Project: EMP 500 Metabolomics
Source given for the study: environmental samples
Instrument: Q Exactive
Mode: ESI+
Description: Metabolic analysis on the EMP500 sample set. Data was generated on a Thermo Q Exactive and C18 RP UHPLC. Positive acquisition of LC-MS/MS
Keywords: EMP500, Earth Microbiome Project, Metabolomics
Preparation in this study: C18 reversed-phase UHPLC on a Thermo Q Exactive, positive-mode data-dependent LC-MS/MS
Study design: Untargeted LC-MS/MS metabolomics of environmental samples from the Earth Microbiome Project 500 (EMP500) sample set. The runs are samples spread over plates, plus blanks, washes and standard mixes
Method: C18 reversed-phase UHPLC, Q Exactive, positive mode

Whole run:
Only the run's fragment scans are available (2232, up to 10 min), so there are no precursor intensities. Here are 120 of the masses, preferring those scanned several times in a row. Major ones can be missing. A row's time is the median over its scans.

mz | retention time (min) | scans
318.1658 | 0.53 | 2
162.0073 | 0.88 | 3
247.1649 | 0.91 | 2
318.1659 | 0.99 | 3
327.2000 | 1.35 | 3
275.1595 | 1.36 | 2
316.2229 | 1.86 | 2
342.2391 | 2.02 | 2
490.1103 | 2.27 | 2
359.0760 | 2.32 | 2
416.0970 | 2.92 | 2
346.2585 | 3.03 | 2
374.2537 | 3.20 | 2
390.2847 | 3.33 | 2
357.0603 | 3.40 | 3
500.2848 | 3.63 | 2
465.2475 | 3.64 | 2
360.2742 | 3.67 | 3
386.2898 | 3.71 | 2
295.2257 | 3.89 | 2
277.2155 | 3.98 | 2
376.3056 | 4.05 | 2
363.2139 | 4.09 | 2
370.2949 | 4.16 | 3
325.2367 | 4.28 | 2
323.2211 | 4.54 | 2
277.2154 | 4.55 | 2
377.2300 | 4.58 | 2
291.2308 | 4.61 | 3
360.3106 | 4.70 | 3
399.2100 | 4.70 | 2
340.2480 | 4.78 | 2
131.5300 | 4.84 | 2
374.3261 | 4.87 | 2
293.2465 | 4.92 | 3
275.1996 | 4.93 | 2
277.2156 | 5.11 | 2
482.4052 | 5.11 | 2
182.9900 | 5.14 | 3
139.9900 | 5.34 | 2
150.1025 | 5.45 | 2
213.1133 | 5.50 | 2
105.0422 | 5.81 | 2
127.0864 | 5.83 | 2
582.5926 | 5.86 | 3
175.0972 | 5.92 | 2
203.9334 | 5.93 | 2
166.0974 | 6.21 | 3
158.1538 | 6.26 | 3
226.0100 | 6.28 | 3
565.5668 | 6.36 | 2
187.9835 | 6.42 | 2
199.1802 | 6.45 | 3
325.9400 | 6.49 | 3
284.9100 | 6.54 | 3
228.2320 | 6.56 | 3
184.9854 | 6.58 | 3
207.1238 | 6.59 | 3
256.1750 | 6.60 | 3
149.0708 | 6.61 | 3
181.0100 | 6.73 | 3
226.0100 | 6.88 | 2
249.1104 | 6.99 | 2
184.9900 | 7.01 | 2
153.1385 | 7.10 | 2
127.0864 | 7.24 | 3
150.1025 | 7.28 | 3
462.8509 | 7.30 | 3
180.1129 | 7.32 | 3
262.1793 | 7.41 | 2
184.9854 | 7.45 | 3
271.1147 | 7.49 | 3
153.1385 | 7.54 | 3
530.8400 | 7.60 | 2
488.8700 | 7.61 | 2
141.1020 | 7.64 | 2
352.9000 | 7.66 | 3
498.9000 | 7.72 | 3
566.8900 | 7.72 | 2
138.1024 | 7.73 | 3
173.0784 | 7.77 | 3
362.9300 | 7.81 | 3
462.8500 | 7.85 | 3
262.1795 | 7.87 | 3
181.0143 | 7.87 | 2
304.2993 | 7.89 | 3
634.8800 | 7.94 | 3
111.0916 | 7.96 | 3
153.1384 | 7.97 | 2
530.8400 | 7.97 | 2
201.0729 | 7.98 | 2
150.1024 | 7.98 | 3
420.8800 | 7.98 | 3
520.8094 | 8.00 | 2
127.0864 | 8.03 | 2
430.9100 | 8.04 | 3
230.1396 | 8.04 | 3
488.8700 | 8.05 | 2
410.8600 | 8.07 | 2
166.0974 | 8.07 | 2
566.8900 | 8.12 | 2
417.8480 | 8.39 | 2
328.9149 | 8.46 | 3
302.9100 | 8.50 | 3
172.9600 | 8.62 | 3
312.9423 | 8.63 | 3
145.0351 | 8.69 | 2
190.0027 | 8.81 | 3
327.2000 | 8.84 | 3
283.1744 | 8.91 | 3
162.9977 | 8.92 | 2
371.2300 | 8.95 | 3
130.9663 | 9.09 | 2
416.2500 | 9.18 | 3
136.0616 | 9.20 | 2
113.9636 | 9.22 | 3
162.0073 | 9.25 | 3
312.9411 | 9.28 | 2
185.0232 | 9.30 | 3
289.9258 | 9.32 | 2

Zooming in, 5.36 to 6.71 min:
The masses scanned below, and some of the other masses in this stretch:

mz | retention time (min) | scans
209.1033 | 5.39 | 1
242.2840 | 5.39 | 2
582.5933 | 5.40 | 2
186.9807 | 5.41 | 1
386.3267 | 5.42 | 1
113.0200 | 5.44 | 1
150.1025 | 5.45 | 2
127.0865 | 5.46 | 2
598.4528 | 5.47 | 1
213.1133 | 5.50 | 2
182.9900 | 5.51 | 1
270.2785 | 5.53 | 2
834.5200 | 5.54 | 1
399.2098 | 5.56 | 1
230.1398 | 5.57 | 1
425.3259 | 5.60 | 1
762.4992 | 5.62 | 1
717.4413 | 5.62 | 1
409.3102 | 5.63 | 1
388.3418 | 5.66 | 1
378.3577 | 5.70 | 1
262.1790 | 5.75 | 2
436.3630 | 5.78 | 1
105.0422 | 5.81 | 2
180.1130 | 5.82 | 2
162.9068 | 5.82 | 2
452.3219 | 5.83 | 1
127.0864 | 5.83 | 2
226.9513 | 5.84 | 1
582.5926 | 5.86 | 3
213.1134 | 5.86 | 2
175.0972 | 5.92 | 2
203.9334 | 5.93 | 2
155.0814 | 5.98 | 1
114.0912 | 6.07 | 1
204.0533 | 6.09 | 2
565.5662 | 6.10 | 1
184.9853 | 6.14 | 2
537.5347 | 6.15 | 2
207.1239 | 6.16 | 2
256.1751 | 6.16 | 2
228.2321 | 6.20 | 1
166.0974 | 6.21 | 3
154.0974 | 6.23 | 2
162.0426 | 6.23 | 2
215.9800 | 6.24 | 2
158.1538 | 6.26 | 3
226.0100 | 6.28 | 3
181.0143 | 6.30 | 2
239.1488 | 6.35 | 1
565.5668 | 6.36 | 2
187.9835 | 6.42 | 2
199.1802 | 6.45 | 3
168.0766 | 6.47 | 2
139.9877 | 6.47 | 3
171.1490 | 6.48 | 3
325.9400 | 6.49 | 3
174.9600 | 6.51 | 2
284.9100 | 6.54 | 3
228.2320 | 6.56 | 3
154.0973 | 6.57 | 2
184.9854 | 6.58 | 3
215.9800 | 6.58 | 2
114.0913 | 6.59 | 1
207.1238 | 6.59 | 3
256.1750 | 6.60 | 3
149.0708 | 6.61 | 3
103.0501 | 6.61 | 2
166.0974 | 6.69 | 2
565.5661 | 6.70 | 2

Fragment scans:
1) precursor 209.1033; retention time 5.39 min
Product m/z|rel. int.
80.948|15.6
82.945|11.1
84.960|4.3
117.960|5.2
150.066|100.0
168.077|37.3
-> Tentative formulas, best first: C9H13N4O2+, score 0.43.

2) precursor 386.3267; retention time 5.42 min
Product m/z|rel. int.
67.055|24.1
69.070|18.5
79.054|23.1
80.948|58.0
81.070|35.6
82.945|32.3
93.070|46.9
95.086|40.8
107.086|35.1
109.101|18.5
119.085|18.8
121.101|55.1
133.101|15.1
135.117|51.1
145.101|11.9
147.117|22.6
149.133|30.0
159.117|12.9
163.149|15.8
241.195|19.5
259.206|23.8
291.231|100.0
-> Best ion formula, uncertain: C22H44NO4+. Another ion of the same compound would help confirm this.
Assigned peaks:
m/z 67.055 C5H7+
m/z 69.070 C5H9+
m/z 79.054 C6H7+
m/z 81.070 C6H9+
m/z 93.070 C7H9+
m/z 95.086 C7H11+
m/z 107.086 C8H11+
m/z 109.101 C8H13+
m/z 119.085 C9H11+
m/z 121.101 C9H13+
m/z 133.101 C10H13+
m/z 135.117 C10H15+
m/z 145.101 C11H13+
m/z 147.117 C11H15+
m/z 149.133 C11H17+
m/z 159.117 C12H15+
m/z 163.149 C12H19+
m/z 291.231 C19H31O2+

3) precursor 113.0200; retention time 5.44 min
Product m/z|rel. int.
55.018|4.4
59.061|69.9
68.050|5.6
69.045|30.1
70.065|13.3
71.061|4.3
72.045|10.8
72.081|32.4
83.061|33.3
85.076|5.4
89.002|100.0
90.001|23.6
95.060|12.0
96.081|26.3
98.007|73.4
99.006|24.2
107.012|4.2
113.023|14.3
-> Not annotated.

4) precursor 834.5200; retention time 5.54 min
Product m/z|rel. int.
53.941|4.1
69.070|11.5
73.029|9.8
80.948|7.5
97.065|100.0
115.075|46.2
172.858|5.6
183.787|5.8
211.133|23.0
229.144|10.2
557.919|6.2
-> Small ions: 73.029 C3H5O2+, 69.070 C5H9+.

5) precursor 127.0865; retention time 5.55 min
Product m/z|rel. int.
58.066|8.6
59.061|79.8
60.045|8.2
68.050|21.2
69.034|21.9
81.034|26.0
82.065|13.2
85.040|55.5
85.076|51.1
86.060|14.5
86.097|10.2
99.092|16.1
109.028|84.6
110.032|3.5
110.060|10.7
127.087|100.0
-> C6H11N2O+; most likely C6H10N2O as [M+H]+. No structure assigned.
Possible structures for C6H10N2O [M+H]+ (probability):
2,4-dimethyl-4,5-dihydro-1H-pyrimidin-6-one, CC1=NC(C)CC(=O)N1 0.51
2,5-dimethyl-4,5-dihydro-1H-pyrimidin-6-one, CC1=NCC(C)C(=O)N1 0.12
2-methyl-1,4,5,6-tetrahydro-1,3-diazepin-7-one, CC1=NCCCC(=O)N1 0.05
not listed 0.32
Assigned peaks:
m/z 58.066 C3H8N+ (loss of C3H3NO)
m/z 59.061 C2H7N2+ (loss of C4H4O)
m/z 60.045 C2H6NO+ (loss of C4H5N)
m/z 68.050 C4H6N+ (loss of C2H5NO)
m/z 69.034 C4H5O+ (loss of C2H6N2)
m/z 81.034 C5H5O+ (loss of CH6N2)
m/z 82.065 C5H8N+ (loss of CH3NO)
m/z 85.040 C3H5N2O+ (loss of C3H6)
m/z 85.076 C4H9N2+ (loss of C2H2O)
m/z 86.060 C4H8NO+ (loss of C2H3N)
m/z 99.092 C5H11N2+ (loss of CO)
m/z 110.060 C6H8NO+ (loss of NH3)
m/z 127.087 C6H11N2O+ (precursor)

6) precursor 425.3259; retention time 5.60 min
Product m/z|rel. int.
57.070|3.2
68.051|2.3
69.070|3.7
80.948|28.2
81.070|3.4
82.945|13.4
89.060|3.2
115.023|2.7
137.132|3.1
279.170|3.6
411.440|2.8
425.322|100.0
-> Small ions: 137.132 C10H17+, 89.060 C4H9O2+, 81.070 C6H9+, 69.070 C5H9+, 57.070 C4H9+.

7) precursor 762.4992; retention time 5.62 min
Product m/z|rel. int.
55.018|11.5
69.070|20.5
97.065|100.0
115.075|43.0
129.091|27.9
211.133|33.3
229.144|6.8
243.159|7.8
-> C39H72NO13+; most likely C39H68O13 as [M+NH4]+. No structure assigned.
Assigned peaks:
m/z 55.018 C3H3O+
m/z 69.070 C5H9+
m/z 97.065 C6H9O+
m/z 115.075 C6H11O2+
m/z 129.091 C7H13O2+
m/z 211.133 C12H19O3+
m/z 229.144 C12H21O4+
m/z 243.159 C13H23O4+

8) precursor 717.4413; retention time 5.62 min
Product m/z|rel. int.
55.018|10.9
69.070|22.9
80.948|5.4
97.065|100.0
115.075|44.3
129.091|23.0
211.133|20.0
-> Best ion formula, uncertain: C37H65O13+.
Possible structures for C37H64O13 [M+H]+ (probability):
COC(=O)CCCCCOC(=O)CCCCCOC(=O)CCCCCOC(=O)CCCCCOC(=O)CCCCCOC(=O)CCCCCO (in silico) 0.07
CCC(C)C(=O)OCCOC(=O)CCCCCOC(=O)CCCCCOC(=O)CCCCCOC(=O)CCCCCOC(=O)CCCCCO 0.06
not listed 0.87
Assigned peaks:
m/z 55.018 C3H3O+
m/z 69.070 C5H9+
m/z 97.065 C6H9O+
m/z 115.075 C6H11O2+
m/z 129.091 C7H13O2+
m/z 211.133 C12H19O3+

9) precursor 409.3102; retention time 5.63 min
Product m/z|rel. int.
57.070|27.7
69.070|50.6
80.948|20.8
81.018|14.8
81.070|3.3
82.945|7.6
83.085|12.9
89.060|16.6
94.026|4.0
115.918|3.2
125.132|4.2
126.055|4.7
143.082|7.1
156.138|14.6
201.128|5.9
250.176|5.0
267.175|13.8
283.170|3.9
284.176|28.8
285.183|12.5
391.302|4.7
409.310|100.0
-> Best ion formula, uncertain: C28H41O2+. This scan alone may not settle the call.
Assigned peaks:
m/z 57.070 C4H9+
m/z 69.070 C5H9+
m/z 81.070 C6H9+
m/z 83.085 C6H11+
m/z 125.132 C9H17+
m/z 201.128 C14H17O+
m/z 267.175 C19H23O+ (loss of C9H18O)
m/z 283.170 C19H23O2+ (loss of C9H18)
m/z 284.176 C19H24O2+•
m/z 285.183 C19H25O2+ (loss of C9H16)
m/z 409.310 C28H41O2+ (precursor)

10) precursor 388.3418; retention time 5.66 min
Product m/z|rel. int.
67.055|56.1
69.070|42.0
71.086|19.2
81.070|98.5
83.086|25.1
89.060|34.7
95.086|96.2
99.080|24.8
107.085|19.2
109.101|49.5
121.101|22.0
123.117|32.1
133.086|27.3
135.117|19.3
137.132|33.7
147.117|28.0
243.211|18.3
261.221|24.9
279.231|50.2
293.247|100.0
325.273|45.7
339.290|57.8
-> Best ion formula, uncertain: C22H46NO4+. This scan alone may not settle the call.
Assigned peaks:
m/z 67.055 C5H7+
m/z 69.070 C5H9+
m/z 71.086 C5H11+
m/z 81.070 C6H9+
m/z 83.086 C6H11+
m/z 95.086 C7H11+
m/z 99.080 C6H11O+
m/z 107.085 C8H11+
m/z 109.101 C8H13+
m/z 121.101 C9H13+
m/z 123.117 C9H15+
m/z 135.117 C10H15+
m/z 137.132 C10H17+
m/z 147.117 C11H15+
m/z 293.247 C19H33O2+
m/z 325.273 C20H37O3+
m/z 339.290 C21H39O3+

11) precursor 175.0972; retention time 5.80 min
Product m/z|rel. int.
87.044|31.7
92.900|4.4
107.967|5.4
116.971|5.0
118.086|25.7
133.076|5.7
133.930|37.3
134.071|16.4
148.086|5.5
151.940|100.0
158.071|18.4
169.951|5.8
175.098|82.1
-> Best ion formula, uncertain: C9H11N4+. This spectrum alone may not be enough to confirm it.

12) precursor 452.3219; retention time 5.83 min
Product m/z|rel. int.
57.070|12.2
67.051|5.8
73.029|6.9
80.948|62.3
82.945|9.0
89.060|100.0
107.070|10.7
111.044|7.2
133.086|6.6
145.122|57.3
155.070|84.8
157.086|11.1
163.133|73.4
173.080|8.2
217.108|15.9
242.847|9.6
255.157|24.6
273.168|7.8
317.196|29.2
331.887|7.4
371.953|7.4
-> [M+NH4]+ of C22H42O8; best candidate, uncertain: Bis[2-(2-butoxyethoxy)ethyl] hexandioate, CCCCOCCOCCOC(=O)CCCCC(=O)OCCOCCOCCCC.
Possible structures for C22H42O8 [M+NH4]+ (probability):
Bis[2-(2-butoxyethoxy)ethyl] hexandioate, CCCCOCCOCCOC(=O)CCCCC(=O)OCCOCCOCCCC 0.69
bis[2-(2-butoxyethoxy)ethyl] 2-propylpropanedioate, CCCCOCCOCCOC(=O)C(CCC)C(=O)OCCOCCOCCCC 0.03
not listed 0.28
Assigned peaks:
m/z 57.070 C4H9+
m/z 73.029 C3H5O2+
m/z 89.060 C4H9O2+
m/z 107.070 C4H11O3+
m/z 111.044 C6H7O2+
m/z 133.086 C6H13O3+
m/z 145.122 C8H17O2+
m/z 155.070 C8H11O3+
m/z 157.086 C8H13O3+
m/z 163.133 C8H19O3+
m/z 173.080 C8H13O4+
m/z 217.108 C10H17O5+

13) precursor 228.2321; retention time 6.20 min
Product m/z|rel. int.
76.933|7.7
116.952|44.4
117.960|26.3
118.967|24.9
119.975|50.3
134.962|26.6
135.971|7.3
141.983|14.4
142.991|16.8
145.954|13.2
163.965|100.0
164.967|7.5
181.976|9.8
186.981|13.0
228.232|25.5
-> Reads as inorganic or metal-containing ion.

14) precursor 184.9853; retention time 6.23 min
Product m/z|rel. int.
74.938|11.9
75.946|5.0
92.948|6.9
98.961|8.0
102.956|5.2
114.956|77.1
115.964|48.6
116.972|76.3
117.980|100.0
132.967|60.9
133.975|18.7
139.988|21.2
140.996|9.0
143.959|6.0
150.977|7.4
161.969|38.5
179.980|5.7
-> Reads as inorganic or metal-containing ion.

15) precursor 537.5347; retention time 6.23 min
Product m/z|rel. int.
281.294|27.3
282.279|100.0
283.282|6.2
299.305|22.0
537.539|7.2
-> Tentatively N-[2-(hexadecanoylamino)ethyl]hexadecanamide, CCCCCCCCCCCCCCCC(=O)NCCNC(=O)CCCCCCCCCCCCCCC or a related isomer (C34H68N2O2, [M+H]+).
Assigned peaks:
m/z 281.294 C18H37N2+
m/z 282.279 C18H36NO+
m/z 299.305 C18H39N2O+
m/z 537.539 C34H69N2O2+ (precursor)

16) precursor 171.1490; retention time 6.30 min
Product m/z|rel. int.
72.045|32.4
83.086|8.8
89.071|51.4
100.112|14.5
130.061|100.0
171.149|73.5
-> C9H19N2O+; most likely C9H18N2O as [M+H]+. No structure assigned.

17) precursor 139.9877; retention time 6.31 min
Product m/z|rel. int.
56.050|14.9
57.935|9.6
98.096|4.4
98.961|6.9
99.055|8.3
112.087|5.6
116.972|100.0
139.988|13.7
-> Probably not a sample metabolite as such: nickel adduct ion, NiC4H6N2+.

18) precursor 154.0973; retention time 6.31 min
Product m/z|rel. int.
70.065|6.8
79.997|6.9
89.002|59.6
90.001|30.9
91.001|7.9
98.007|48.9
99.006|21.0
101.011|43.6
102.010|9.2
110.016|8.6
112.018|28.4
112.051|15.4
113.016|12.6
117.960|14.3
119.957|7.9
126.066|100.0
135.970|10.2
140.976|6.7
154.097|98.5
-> C7H12N3O+; most likely C7H11N3O as [M+H]+. No structure assigned. Much of the strong signal is not assigned to this ion.

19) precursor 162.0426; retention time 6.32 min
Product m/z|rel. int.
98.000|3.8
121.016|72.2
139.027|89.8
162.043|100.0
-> Probably not a sample metabolite as such: calcium adduct ion, CaC2H10N4O2+.

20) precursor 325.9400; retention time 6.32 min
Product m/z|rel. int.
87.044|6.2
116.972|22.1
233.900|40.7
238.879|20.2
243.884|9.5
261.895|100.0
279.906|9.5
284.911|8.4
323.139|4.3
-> Reads as inorganic or metal-containing ion.

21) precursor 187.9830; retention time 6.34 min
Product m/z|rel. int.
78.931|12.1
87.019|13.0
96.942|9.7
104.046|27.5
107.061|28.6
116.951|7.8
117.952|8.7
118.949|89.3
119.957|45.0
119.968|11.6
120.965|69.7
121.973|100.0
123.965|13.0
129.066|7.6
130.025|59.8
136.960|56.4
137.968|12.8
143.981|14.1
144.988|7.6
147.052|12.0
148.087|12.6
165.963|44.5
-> Reads as inorganic or metal-containing ion.

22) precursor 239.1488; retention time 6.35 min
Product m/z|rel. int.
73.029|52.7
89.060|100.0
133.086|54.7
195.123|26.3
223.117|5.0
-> [M+H]+ of C10H22O6, probably pentaethylene glycol, OCCOCCOCCOCCOCCO. Class: Organooxygen compounds.
Possible structures for C10H22O6 [M+H]+ (probability):
pentaethylene glycol, OCCOCCOCCOCCOCCO 0.88
not listed 0.12
Assigned peaks:
m/z 73.029 C3H5O2+
m/z 89.060 C4H9O2+ (loss of C6H14O4)
m/z 133.086 C6H13O3+ (loss of C4H10O3)
m/z 195.123 C8H19O5+ (loss of C2H4O)
m/z 223.117 C9H19O6+ (loss of CH4)

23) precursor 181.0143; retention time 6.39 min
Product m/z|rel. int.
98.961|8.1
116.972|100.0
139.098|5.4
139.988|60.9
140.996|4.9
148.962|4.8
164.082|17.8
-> Reads as inorganic or metal-containing ion. This scan alone may not settle the call.

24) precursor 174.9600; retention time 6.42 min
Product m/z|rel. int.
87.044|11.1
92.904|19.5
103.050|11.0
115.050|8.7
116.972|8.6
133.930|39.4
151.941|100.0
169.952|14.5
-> Reads as inorganic or metal-containing ion.

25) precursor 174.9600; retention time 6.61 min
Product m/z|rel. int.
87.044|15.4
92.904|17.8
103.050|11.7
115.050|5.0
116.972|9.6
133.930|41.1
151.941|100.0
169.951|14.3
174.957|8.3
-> Reads as inorganic or metal-containing ion.

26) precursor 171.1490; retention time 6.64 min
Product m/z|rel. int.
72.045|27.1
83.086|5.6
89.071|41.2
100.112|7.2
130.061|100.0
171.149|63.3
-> C9H19N2O+; most likely C9H18N2O as [M+H]+. No structure assigned.

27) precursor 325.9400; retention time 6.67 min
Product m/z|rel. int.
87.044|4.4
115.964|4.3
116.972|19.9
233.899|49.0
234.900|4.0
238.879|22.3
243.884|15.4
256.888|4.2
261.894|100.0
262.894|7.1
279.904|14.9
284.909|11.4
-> Reads as inorganic or metal-containing ion.

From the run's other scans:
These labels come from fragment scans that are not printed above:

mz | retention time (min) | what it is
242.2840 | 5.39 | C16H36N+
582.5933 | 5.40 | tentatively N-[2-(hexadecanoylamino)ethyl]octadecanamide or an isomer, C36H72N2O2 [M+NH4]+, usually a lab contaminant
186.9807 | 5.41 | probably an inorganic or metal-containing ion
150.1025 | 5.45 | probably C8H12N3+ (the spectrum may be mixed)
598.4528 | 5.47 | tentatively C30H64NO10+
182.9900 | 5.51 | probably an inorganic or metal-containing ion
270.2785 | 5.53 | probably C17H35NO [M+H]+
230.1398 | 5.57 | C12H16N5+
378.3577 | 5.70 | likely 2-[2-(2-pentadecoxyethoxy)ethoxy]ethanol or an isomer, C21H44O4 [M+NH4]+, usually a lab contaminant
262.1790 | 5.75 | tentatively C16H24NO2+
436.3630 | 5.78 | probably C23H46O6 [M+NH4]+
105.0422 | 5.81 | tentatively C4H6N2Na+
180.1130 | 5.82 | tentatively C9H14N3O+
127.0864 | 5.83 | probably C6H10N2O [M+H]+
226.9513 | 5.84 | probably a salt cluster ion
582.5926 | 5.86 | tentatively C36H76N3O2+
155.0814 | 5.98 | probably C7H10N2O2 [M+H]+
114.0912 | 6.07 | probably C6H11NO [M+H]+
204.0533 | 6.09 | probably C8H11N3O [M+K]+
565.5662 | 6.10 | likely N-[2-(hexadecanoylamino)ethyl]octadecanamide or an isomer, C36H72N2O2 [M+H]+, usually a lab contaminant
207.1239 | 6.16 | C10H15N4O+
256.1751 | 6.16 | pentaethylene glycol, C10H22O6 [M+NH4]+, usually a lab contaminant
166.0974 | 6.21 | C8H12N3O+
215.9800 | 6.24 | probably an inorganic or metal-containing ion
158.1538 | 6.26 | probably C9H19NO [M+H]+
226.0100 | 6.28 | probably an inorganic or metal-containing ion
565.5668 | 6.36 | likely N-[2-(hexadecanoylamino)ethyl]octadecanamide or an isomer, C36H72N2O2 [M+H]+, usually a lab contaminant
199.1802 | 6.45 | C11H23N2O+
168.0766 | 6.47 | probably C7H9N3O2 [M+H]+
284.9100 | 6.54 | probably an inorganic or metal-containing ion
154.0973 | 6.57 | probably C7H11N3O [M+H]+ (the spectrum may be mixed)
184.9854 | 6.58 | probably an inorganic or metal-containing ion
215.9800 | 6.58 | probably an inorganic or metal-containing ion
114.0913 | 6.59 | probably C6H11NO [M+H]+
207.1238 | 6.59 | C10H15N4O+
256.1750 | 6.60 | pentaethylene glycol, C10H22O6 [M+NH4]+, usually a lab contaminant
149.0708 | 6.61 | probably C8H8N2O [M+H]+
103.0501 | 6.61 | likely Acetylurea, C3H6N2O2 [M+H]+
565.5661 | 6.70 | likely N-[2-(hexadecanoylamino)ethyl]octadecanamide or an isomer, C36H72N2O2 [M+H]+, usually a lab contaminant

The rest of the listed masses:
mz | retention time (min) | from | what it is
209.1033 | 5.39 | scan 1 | not assigned
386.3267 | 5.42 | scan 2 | tentatively C22H44NO4+
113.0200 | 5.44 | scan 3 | not assigned
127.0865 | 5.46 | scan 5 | probably C6H10N2O [M+H]+
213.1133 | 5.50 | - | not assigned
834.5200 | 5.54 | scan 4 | not assigned
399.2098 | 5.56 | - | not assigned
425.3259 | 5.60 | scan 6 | not assigned
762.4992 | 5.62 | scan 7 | probably C39H68O13 [M+NH4]+
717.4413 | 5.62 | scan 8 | tentatively C37H65O13+
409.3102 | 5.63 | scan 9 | tentatively C28H41O2+
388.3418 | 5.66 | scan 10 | tentatively C22H46NO4+
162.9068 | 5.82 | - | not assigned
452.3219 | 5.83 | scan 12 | tentatively Bis[2-(2-butoxyethoxy)ethyl] hexandioate, C22H42O8 [M+NH4]+, usually a lab contaminant
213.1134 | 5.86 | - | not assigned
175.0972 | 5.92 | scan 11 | tentatively C9H11N4+
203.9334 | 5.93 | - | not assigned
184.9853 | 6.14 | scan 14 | probably an inorganic or metal-containing ion
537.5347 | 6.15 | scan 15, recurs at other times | tentatively N-[2-(hexadecanoylamino)ethyl]hexadecanamide or an isomer, C34H68N2O2 [M+H]+, usually a lab contaminant (perhaps background, or a peak's tail)
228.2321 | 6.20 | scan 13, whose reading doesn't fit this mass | not assigned
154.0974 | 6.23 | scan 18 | probably C7H11N3O [M+H]+ (the spectrum may be mixed)
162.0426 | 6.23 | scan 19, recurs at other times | probably a calcium adduct ion (perhaps background, or a peak's tail)
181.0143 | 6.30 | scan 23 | probably an inorganic or metal-containing ion
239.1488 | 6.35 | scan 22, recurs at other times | likely pentaethylene glycol, C10H22O6 [M+H]+, usually a lab contaminant (perhaps background, or a peak's tail)
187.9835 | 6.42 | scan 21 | probably an inorganic or metal-containing ion
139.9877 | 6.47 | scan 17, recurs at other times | probably a nickel adduct ion (perhaps background, or a peak's tail)
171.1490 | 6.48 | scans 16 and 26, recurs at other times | probably C9H18N2O [M+H]+ (perhaps background, or a peak's tail)
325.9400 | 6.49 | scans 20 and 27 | probably an inorganic or metal-containing ion
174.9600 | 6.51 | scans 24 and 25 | probably an inorganic or metal-containing ion
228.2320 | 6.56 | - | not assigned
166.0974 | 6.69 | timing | probably [M+NH4]+ of the molecule that gives 149.0708 (C8H8N2O)

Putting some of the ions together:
- At 6.61 min, 2 masses probably come from one molecule, C8H8N2O: 149.0708 [M+H]+ and 166.0974 [M+NH4]+.